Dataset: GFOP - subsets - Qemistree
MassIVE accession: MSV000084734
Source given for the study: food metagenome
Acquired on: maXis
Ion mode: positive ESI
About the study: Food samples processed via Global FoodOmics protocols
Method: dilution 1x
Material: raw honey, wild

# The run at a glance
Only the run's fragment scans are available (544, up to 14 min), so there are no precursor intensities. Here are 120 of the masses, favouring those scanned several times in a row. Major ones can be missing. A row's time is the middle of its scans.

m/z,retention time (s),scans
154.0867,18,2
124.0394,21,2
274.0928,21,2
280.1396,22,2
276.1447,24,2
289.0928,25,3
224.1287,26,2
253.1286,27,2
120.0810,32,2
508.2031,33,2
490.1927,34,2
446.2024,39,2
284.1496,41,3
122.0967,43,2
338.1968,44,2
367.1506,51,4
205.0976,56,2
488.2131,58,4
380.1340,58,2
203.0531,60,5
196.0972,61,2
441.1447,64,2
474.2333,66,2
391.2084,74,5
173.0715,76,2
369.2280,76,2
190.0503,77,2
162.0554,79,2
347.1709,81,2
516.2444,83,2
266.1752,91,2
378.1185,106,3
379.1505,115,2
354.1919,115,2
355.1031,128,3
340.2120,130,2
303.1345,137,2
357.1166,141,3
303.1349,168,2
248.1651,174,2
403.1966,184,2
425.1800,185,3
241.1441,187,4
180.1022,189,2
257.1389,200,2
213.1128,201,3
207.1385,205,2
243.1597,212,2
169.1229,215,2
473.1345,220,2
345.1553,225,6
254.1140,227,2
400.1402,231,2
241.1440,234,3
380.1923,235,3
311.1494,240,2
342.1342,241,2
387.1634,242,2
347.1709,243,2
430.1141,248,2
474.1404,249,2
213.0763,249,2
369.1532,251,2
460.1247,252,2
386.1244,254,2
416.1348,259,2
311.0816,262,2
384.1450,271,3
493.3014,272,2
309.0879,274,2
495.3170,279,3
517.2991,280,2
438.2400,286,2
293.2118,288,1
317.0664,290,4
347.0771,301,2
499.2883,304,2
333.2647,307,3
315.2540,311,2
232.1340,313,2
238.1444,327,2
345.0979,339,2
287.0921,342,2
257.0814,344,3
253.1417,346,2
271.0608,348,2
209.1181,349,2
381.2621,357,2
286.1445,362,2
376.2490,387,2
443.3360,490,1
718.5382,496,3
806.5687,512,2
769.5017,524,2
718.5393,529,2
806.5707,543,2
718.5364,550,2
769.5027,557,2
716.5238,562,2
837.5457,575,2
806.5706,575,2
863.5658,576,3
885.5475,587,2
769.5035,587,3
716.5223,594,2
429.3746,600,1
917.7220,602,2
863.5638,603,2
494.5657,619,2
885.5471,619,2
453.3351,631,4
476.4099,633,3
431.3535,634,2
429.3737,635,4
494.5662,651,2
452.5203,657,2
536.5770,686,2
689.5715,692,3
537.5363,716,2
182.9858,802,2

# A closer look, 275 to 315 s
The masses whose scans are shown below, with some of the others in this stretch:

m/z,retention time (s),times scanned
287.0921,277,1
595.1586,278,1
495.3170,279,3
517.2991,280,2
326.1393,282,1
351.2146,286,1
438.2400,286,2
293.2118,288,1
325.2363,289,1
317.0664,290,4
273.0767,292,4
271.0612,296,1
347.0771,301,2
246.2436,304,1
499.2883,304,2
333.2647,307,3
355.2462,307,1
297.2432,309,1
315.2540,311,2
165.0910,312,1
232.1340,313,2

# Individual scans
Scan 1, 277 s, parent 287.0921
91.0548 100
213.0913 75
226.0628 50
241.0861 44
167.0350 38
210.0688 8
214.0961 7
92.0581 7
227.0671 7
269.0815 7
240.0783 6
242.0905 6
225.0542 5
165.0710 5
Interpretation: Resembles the [M+H]+ spectrum of 3,5-dihydroxy-2-(4-hydroxyphenyl)-7-methoxy-2,3-dihydrochromen-4-one (COc1cc(O)c2c(c1)OC(c1ccc(O)cc1)C(O)C2=O, m/z 303.0863); the precursor differs by -O. 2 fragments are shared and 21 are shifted. Formula C16H14O5, [M+H]+. The link is tentative.
Peaks: 91.0548: C7H7+ loss of C9H8O5; 167.0350: C8H7O4+ loss of C8H8O; 213.0913: C14H13O2+ loss of C2H2O3; 225.0542: C14H9O3+ loss of C2H6O2; 226.0628: C14H10O3+•; 241.0861: C15H13O3+ loss of CH2O2; 269.0815: C16H13O4+ loss of H2O

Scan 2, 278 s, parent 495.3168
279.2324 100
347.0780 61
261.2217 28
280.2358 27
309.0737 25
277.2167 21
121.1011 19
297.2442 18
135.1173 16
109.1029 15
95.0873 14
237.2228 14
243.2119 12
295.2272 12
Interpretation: Small ions: 135.1173 C10H15+, 121.1011 C9H13+. No confident formula. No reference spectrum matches.

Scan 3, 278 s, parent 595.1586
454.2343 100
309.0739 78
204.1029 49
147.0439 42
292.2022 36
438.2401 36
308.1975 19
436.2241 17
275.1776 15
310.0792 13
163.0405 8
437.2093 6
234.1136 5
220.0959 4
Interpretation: Elutes with scan 1, and together they fit one molecule, C16H14O5, as [M+H]+ there and [2M+Na]+ here. So this ion is probably C32H28NaO10+.

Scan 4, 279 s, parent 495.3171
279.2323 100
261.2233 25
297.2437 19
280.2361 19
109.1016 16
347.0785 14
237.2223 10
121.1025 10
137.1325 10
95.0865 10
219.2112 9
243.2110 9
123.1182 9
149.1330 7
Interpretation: Small ions: 149.1330 C11H17+, 137.1325 C10H17+, 109.1016 C8H13+. No confident formula. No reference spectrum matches.

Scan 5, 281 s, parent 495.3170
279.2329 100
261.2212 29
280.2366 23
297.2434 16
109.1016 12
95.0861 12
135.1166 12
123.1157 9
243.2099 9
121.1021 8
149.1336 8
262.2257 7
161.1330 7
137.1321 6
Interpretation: Small ions: 161.1330 C12H17+, 135.1166 C10H15+, 109.1016 C8H13+, 95.0861 C7H11+. No confident formula. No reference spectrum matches.

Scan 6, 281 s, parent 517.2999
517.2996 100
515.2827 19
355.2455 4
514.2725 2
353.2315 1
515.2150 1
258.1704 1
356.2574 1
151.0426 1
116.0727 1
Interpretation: Mass differences fit C6H10O5 to 355.2455. Formula candidates: C30H45O5S+ 0.45. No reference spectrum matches.

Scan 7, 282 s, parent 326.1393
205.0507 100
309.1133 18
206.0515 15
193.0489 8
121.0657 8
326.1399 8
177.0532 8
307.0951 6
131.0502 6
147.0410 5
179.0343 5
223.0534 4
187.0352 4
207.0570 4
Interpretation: Best ion formula, uncertain: C19H20NO4+. This ion alone may not settle the call. (p = 0.55).
Peaks: 121.0657: C8H9O+; 131.0502: C9H7O+ loss of C10H13NO3; 179.0343: C9H7O4+ loss of C10H13N; 205.0507: C11H9O4+ loss of C8H11N; 309.1133: C19H17O4+ loss of NH3; 326.1399: C19H20NO4+ precursor

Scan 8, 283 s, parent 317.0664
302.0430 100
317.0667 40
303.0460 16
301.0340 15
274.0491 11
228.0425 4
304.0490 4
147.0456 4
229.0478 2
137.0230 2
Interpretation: Ion formula C16H13O7+; adduct and structure open. A better scan would help confirm this. (p = 0.94).
Peaks: 301.0340: C15H9O7+ loss of CH4; 302.0430: C15H10O7+•; 317.0667: C16H13O7+ precursor

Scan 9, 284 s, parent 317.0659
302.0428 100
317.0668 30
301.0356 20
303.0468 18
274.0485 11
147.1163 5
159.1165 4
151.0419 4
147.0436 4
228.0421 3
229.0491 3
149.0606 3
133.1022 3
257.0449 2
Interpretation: Ion formula C16H13O7+; adduct and structure open. (p = 1.00).
Peaks: 147.0436: C9H7O2+ loss of C7H6O5; 274.0485: C14H10O6+•; 301.0356: C15H9O7+ loss of CH4; 302.0428: C15H10O7+•; 317.0668: C16H13O7+ precursor

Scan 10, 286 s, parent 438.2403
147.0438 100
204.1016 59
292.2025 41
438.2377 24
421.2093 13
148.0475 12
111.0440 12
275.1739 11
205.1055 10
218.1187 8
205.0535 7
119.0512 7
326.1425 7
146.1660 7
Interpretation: [M+H]+ of C25H31N3O4; probably Dicoumaroyl Spermidine, O=C(C=Cc1ccc(O)cc1)NCCCCNCCCNC(=O)C=Cc1ccc(O)cc1 or a near isomer. (p = 0.77).
Peaks: 111.0440: C6H7O2+; 146.1660: C7H20N3+; 147.0438: C9H7O2+; 204.1016: C12H14NO2+; 218.1187: C13H16NO2+; 292.2025: C16H26N3O2+ loss of C9H6O2; 438.2377: C25H32N3O4+ precursor
Chance of each structure for C25H31N3O4 [M+H]+: Dicoumaroyl Spermidine, O=C(C=Cc1ccc(O)cc1)NCCCCNCCCNC(=O)C=Cc1ccc(O)cc1: 0.38; O=C1CC(c2ccc(O)cc2)NCCCN(C(=O)C=Cc2ccc(O)cc2)CCCCN1: 0.07; not listed: 0.55

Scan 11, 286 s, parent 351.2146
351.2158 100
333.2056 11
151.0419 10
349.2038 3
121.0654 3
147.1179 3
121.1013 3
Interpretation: Small ions: 121.1013 C9H13+, 121.0654 C8H9O+. No confident formula. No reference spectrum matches.

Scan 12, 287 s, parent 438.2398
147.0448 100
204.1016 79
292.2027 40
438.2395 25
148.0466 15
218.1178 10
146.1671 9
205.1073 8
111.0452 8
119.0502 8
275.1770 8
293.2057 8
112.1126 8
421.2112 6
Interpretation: [M+H]+ of C25H31N3O4; probably Dicoumaroyl Spermidine, O=C(C=Cc1ccc(O)cc1)NCCCCNCCCNC(=O)C=Cc1ccc(O)cc1 or a near isomer. (p = 0.78).
Peaks: 111.0452: C6H7O2+; 112.1126: C7H14N+; 119.0502: C8H7O+; 147.0448: C9H7O2+; 204.1016: C12H14NO2+; 218.1178: C13H16NO2+; 292.2027: C16H26N3O2+ loss of C9H6O2; 438.2395: C25H32N3O4+ precursor
Chance of each structure for C25H31N3O4 [M+H]+: Dicoumaroyl Spermidine, O=C(C=Cc1ccc(O)cc1)NCCCCNCCCNC(=O)C=Cc1ccc(O)cc1: 0.39; O=C1CC(c2ccc(O)cc2)NCCCN(C(=O)C=Cc2ccc(O)cc2)CCCCN1: 0.07; not listed: 0.54

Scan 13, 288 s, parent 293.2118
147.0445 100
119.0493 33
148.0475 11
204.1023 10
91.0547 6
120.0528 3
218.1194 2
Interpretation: Best ion formula, uncertain: C18H29O3+. (p = 0.84).
Peaks: 91.0547: C7H7+; 119.0493: C8H7O+ loss of C10H22O2; 147.0445: C9H7O2+

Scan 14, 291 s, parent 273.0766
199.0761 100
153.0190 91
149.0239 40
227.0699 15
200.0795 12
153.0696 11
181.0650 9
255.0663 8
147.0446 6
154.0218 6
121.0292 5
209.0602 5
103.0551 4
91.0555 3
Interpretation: Tentatively Pinobanksin, O=C1c2c(O)cc(O)cc2OC(c2ccccc2)C1O (C15H12O5, [M+H]+). (p = 0.65). Likely class: Flavonoids.
Peaks: 103.0551: C8H7+ loss of C7H6O5; 121.0292: C7H5O2+ loss of C8H8O3; 147.0446: C9H7O2+ loss of C6H6O3; 149.0239: C8H5O3+ loss of C7H8O2; 153.0190: C7H5O4+ loss of C8H8O; 153.0696: C12H9+ loss of C3H4O5; 181.0650: C13H9O+ loss of C2H4O4; 199.0761: C13H11O2+ loss of C2H2O3; 209.0602: C14H9O2+ loss of CH2O2 + H2O; 227.0699: C14H11O3+ loss of CH2O2; 255.0663: C15H11O4+ loss of H2O
Chance of each structure for C15H12O5 [M+H]+: Pinobanksin, O=C1c2c(O)cc(O)cc2OC(c2ccccc2)C1O: 0.65; 4,6,7-trihydroxy-3-phenyl-3,4-dihydrochromen-2-one, O=C1Oc2cc(O)c(O)cc2C(O)C1c1ccccc1: 0.05; not listed: 0.30

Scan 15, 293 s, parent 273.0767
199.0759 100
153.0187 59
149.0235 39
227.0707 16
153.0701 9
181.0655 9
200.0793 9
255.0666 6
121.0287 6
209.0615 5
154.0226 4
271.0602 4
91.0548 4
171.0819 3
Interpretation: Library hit: Pinobanksin; C15H12O5; [M+H]+; O=C1c2c(O)cc(O)cc2OC(c2ccccc2)C1O. Alternative with the same formula: O=C1C(O)c2c(O)cc(O)cc2OC1c1ccccc1.
Peaks: 91.0548: C7H7+ loss of C8H6O5; 121.0287: C7H5O2+ loss of C8H8O3; 149.0235: C8H5O3+ loss of C7H8O2; 153.0187: C7H5O4+ loss of C8H8O; 153.0701: C12H9+ loss of C3H4O5; 181.0655: C13H9O+ loss of C2H4O4; 199.0759: C13H11O2+ loss of C2H2O3; 227.0707: C14H11O3+ loss of CH2O2; 255.0666: C15H11O4+ loss of H2O

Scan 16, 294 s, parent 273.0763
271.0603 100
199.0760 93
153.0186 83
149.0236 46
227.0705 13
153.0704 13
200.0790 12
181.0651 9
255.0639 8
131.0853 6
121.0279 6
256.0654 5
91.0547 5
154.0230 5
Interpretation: Tentatively Pinobanksin, O=C1c2c(O)cc(O)cc2OC(c2ccccc2)C1O (C15H12O5, [M+H]+). (p = 0.63). Likely class: Flavonoids.
Peaks: 91.0547: C7H7+ loss of C8H6O5; 121.0279: C7H5O2+ loss of C8H8O3; 149.0236: C8H5O3+ loss of C7H8O2; 153.0186: C7H5O4+ loss of C8H8O; 153.0704: C12H9+ loss of C3H4O5; 181.0651: C13H9O+ loss of C2H4O4; 199.0760: C13H11O2+ loss of C2H2O3; 227.0705: C14H11O3+ loss of CH2O2
Chance of each structure for C15H12O5 [M+H]+: Pinobanksin, O=C1c2c(O)cc(O)cc2OC(c2ccccc2)C1O: 0.63; 4,6,7-trihydroxy-3-phenyl-3,4-dihydrochromen-2-one, O=C1Oc2cc(O)c(O)cc2C(O)C1c1ccccc1: 0.05; not listed: 0.32

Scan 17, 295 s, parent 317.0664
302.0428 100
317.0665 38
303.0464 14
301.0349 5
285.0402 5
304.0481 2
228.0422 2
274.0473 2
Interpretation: Ion formula C16H13O7+; adduct and structure open. (p = 1.00).
Peaks: 285.0402: C15H9O6+ loss of CH4O; 301.0349: C15H9O7+ loss of CH4; 302.0428: C15H10O7+•; 317.0665: C16H13O7+ precursor

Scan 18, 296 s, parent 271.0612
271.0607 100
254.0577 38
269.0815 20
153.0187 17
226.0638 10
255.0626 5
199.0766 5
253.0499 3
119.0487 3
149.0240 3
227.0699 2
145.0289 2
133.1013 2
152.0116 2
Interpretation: Ion formula C15H11O5+; adduct and structure open. (p = 1.00).
Peaks: 119.0487: C8H7O+ loss of C7H4O4; 145.0289: C9H5O2+ loss of C6H6O3; 149.0240: C8H5O3+ loss of C7H6O2; 153.0187: C7H5O4+ loss of C8H6O; 199.0766: C13H11O2+ loss of C2O3; 226.0638: C14H10O3+•; 253.0499: C15H9O4+ loss of H2O; 254.0577: C15H10O4+•; 271.0607: C15H11O5+ precursor

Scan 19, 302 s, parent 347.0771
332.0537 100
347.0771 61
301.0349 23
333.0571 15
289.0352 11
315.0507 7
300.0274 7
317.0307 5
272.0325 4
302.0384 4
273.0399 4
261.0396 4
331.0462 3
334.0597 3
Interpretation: Level 2: Limocitrin | C17H14O8 | [M+H]+ | COc1cc(-c2oc3c(OC)c(O)cc(O)c3c(=O)c2O)ccc1O.
Peaks: 289.0352: C14H9O7+ loss of C3H6O; 301.0349: C15H9O7+ loss of C2H6O; 315.0507: C16H11O7+ loss of CH4O; 317.0307: C15H9O8+ loss of C2H6; 332.0537: C16H12O8+•; 347.0771: C17H15O8+ precursor

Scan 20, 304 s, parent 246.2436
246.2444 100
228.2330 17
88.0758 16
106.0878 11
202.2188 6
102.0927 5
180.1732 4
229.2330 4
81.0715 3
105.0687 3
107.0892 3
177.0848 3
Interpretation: Ion formula C14H32NO2+; adduct and structure open. A better scan would help confirm this.

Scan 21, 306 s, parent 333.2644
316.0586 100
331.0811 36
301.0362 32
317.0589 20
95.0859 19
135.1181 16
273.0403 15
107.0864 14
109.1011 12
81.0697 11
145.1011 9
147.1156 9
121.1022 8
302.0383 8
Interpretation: Ion formula C18H37O5+; adduct and structure open. A better scan would help confirm this. Much of the strong signal is not assigned to this ion.

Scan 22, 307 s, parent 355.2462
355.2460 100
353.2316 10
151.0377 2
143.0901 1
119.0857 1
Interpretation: Ion formula C18H36NaO5+; adduct and structure open. This ion alone may not settle the call.

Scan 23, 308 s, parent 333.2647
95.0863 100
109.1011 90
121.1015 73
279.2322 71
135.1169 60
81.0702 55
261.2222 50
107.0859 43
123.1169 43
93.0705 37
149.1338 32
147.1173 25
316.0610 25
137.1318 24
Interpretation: Likely formula C18H36O5 ([M+H]+, ion C18H37O5+). (p = 0.95). Likely class: Fatty Acyls.
Peaks: 81.0702: C6H9+; 93.0705: C7H9+; 95.0863: C7H11+; 107.0859: C8H11+; 109.1011: C8H13+; 121.1015: C9H13+; 123.1169: C9H15+; 135.1169: C10H15+; 137.1318: C10H17+; 147.1173: C11H15+; 149.1338: C11H17+; 261.2222: C18H29O+; 279.2322: C18H31O2+ loss of 3 H2O

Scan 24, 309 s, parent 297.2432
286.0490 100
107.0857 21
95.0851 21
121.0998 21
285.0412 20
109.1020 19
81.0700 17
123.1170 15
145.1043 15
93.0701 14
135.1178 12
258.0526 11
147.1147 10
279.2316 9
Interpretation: Best ion formula, uncertain: C18H33O3+. Much of the strong signal is not assigned to this ion.

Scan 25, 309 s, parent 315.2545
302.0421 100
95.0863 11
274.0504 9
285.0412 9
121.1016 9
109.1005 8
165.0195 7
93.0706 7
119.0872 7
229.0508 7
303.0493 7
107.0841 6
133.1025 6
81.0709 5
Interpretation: Best ion formula, uncertain: C18H35O4+. This ion alone may not settle the call. Much of the strong signal is not assigned to this ion.

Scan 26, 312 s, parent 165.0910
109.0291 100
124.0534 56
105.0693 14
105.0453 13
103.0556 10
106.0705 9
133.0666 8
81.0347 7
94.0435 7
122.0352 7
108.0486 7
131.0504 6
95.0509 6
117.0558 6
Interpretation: Mass differences fit C4H8 to 109.0291, C2H4O2 to 105.0693. Small ions: 122.0352 C5H4N3O+, 109.0291 C6H5O2+, 105.0453 C6H5N2+. No confident formula. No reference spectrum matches.

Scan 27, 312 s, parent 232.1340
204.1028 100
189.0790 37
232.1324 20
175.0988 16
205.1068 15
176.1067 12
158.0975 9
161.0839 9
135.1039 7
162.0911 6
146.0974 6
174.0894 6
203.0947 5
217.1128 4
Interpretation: Likely formula C14H17NO2 ([M+H]+, ion C14H18NO2+). (p = 0.71).
Peaks: 146.0974: C10H12N+ loss of C4H6O2; 158.0975: C11H12N+ loss of C3H6O2; 162.0911: C10H12NO+ loss of C4H6O; 175.0988: C11H13NO+•; 176.1067: C11H14NO+ loss of C3H4O; 189.0790: C11H11NO2+•; 204.1028: C12H14NO2+ loss of C2H4; 232.1324: C14H18NO2+ precursor
Chance of each structure for C14H17NO2 [M+H]+: 6-ethoxy-2,2,4-trimethylquinolin-8-one, CCOC1=CC(=O)C2=NC(C)(C)C=C(C)C2=C1: 0.17; not listed: 0.83

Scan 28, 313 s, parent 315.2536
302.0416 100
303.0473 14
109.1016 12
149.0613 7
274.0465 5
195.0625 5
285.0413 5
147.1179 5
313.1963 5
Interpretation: Best ion formula, uncertain: C18H35O4+. This ion alone may not settle the call. Much of the strong signal is not assigned to this ion.

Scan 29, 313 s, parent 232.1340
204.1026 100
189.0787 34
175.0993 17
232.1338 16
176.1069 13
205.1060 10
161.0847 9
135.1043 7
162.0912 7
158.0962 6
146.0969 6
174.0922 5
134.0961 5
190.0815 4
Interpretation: Likely formula C14H17NO2 ([M+H]+, ion C14H18NO2+). (p = 0.71).
Peaks: 134.0961: C9H12N+ loss of C5H6O2; 146.0969: C10H12N+ loss of C4H6O2; 158.0962: C11H12N+ loss of C3H6O2; 162.0912: C10H12NO+ loss of C4H6O; 174.0922: C11H12NO+ loss of C3H6O; 175.0993: C11H13NO+•; 176.1069: C11H14NO+ loss of C3H4O; 189.0787: C11H11NO2+•; 204.1026: C12H14NO2+ loss of C2H4; 232.1338: C14H18NO2+ precursor
Chance of each structure for C14H17NO2 [M+H]+: 6-ethoxy-2,2,4-trimethylquinolin-8-one, CCOC1=CC(=O)C2=NC(C)(C)C=C(C)C2=C1: 0.17; not listed: 0.83

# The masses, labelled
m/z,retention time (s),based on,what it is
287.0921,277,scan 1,probably C16H14O5 [M+H]+
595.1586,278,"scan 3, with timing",probably [2M+Na]+ of the molecule that gives 287.0921 (C16H14O5)
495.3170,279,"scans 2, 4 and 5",unassigned
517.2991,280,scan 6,unassigned
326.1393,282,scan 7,tentatively C19H20NO4+
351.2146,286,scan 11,unassigned
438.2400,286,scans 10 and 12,"likely Dicoumaroyl Spermidine or an isomer, C25H31N3O4 [M+H]+"
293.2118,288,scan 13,tentatively C18H29O3+
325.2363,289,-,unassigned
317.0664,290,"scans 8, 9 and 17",probably C16H13O7+
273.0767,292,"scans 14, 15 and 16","putatively Pinobanksin or an isomer, C15H12O5 [M+H]+"
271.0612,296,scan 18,C15H11O5+
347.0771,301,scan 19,"putatively Limocitrin, C17H14O8 [M+H]+"
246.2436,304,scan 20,probably C14H32NO2+
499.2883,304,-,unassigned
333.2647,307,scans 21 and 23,probably C18H36O5 [M+H]+
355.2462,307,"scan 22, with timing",probably [M+Na]+ of the molecule that gives 333.2647 (C18H36O5)
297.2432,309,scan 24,tentatively C18H33O3+ (the spectrum may be mixed)
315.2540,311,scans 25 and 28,tentatively C18H35O4+ (the spectrum may be mixed)
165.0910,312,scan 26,unassigned
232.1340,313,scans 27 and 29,probably C14H17NO2 [M+H]+

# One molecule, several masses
- At 277 s, 2 masses probably come from one molecule, C16H14O5: 287.0921 [M+H]+ and 595.1586 [2M+Na]+.
- At 307 s, 2 masses probably come from one molecule, C18H36O5: 333.2647 [M+H]+ and 355.2462 [M+Na]+.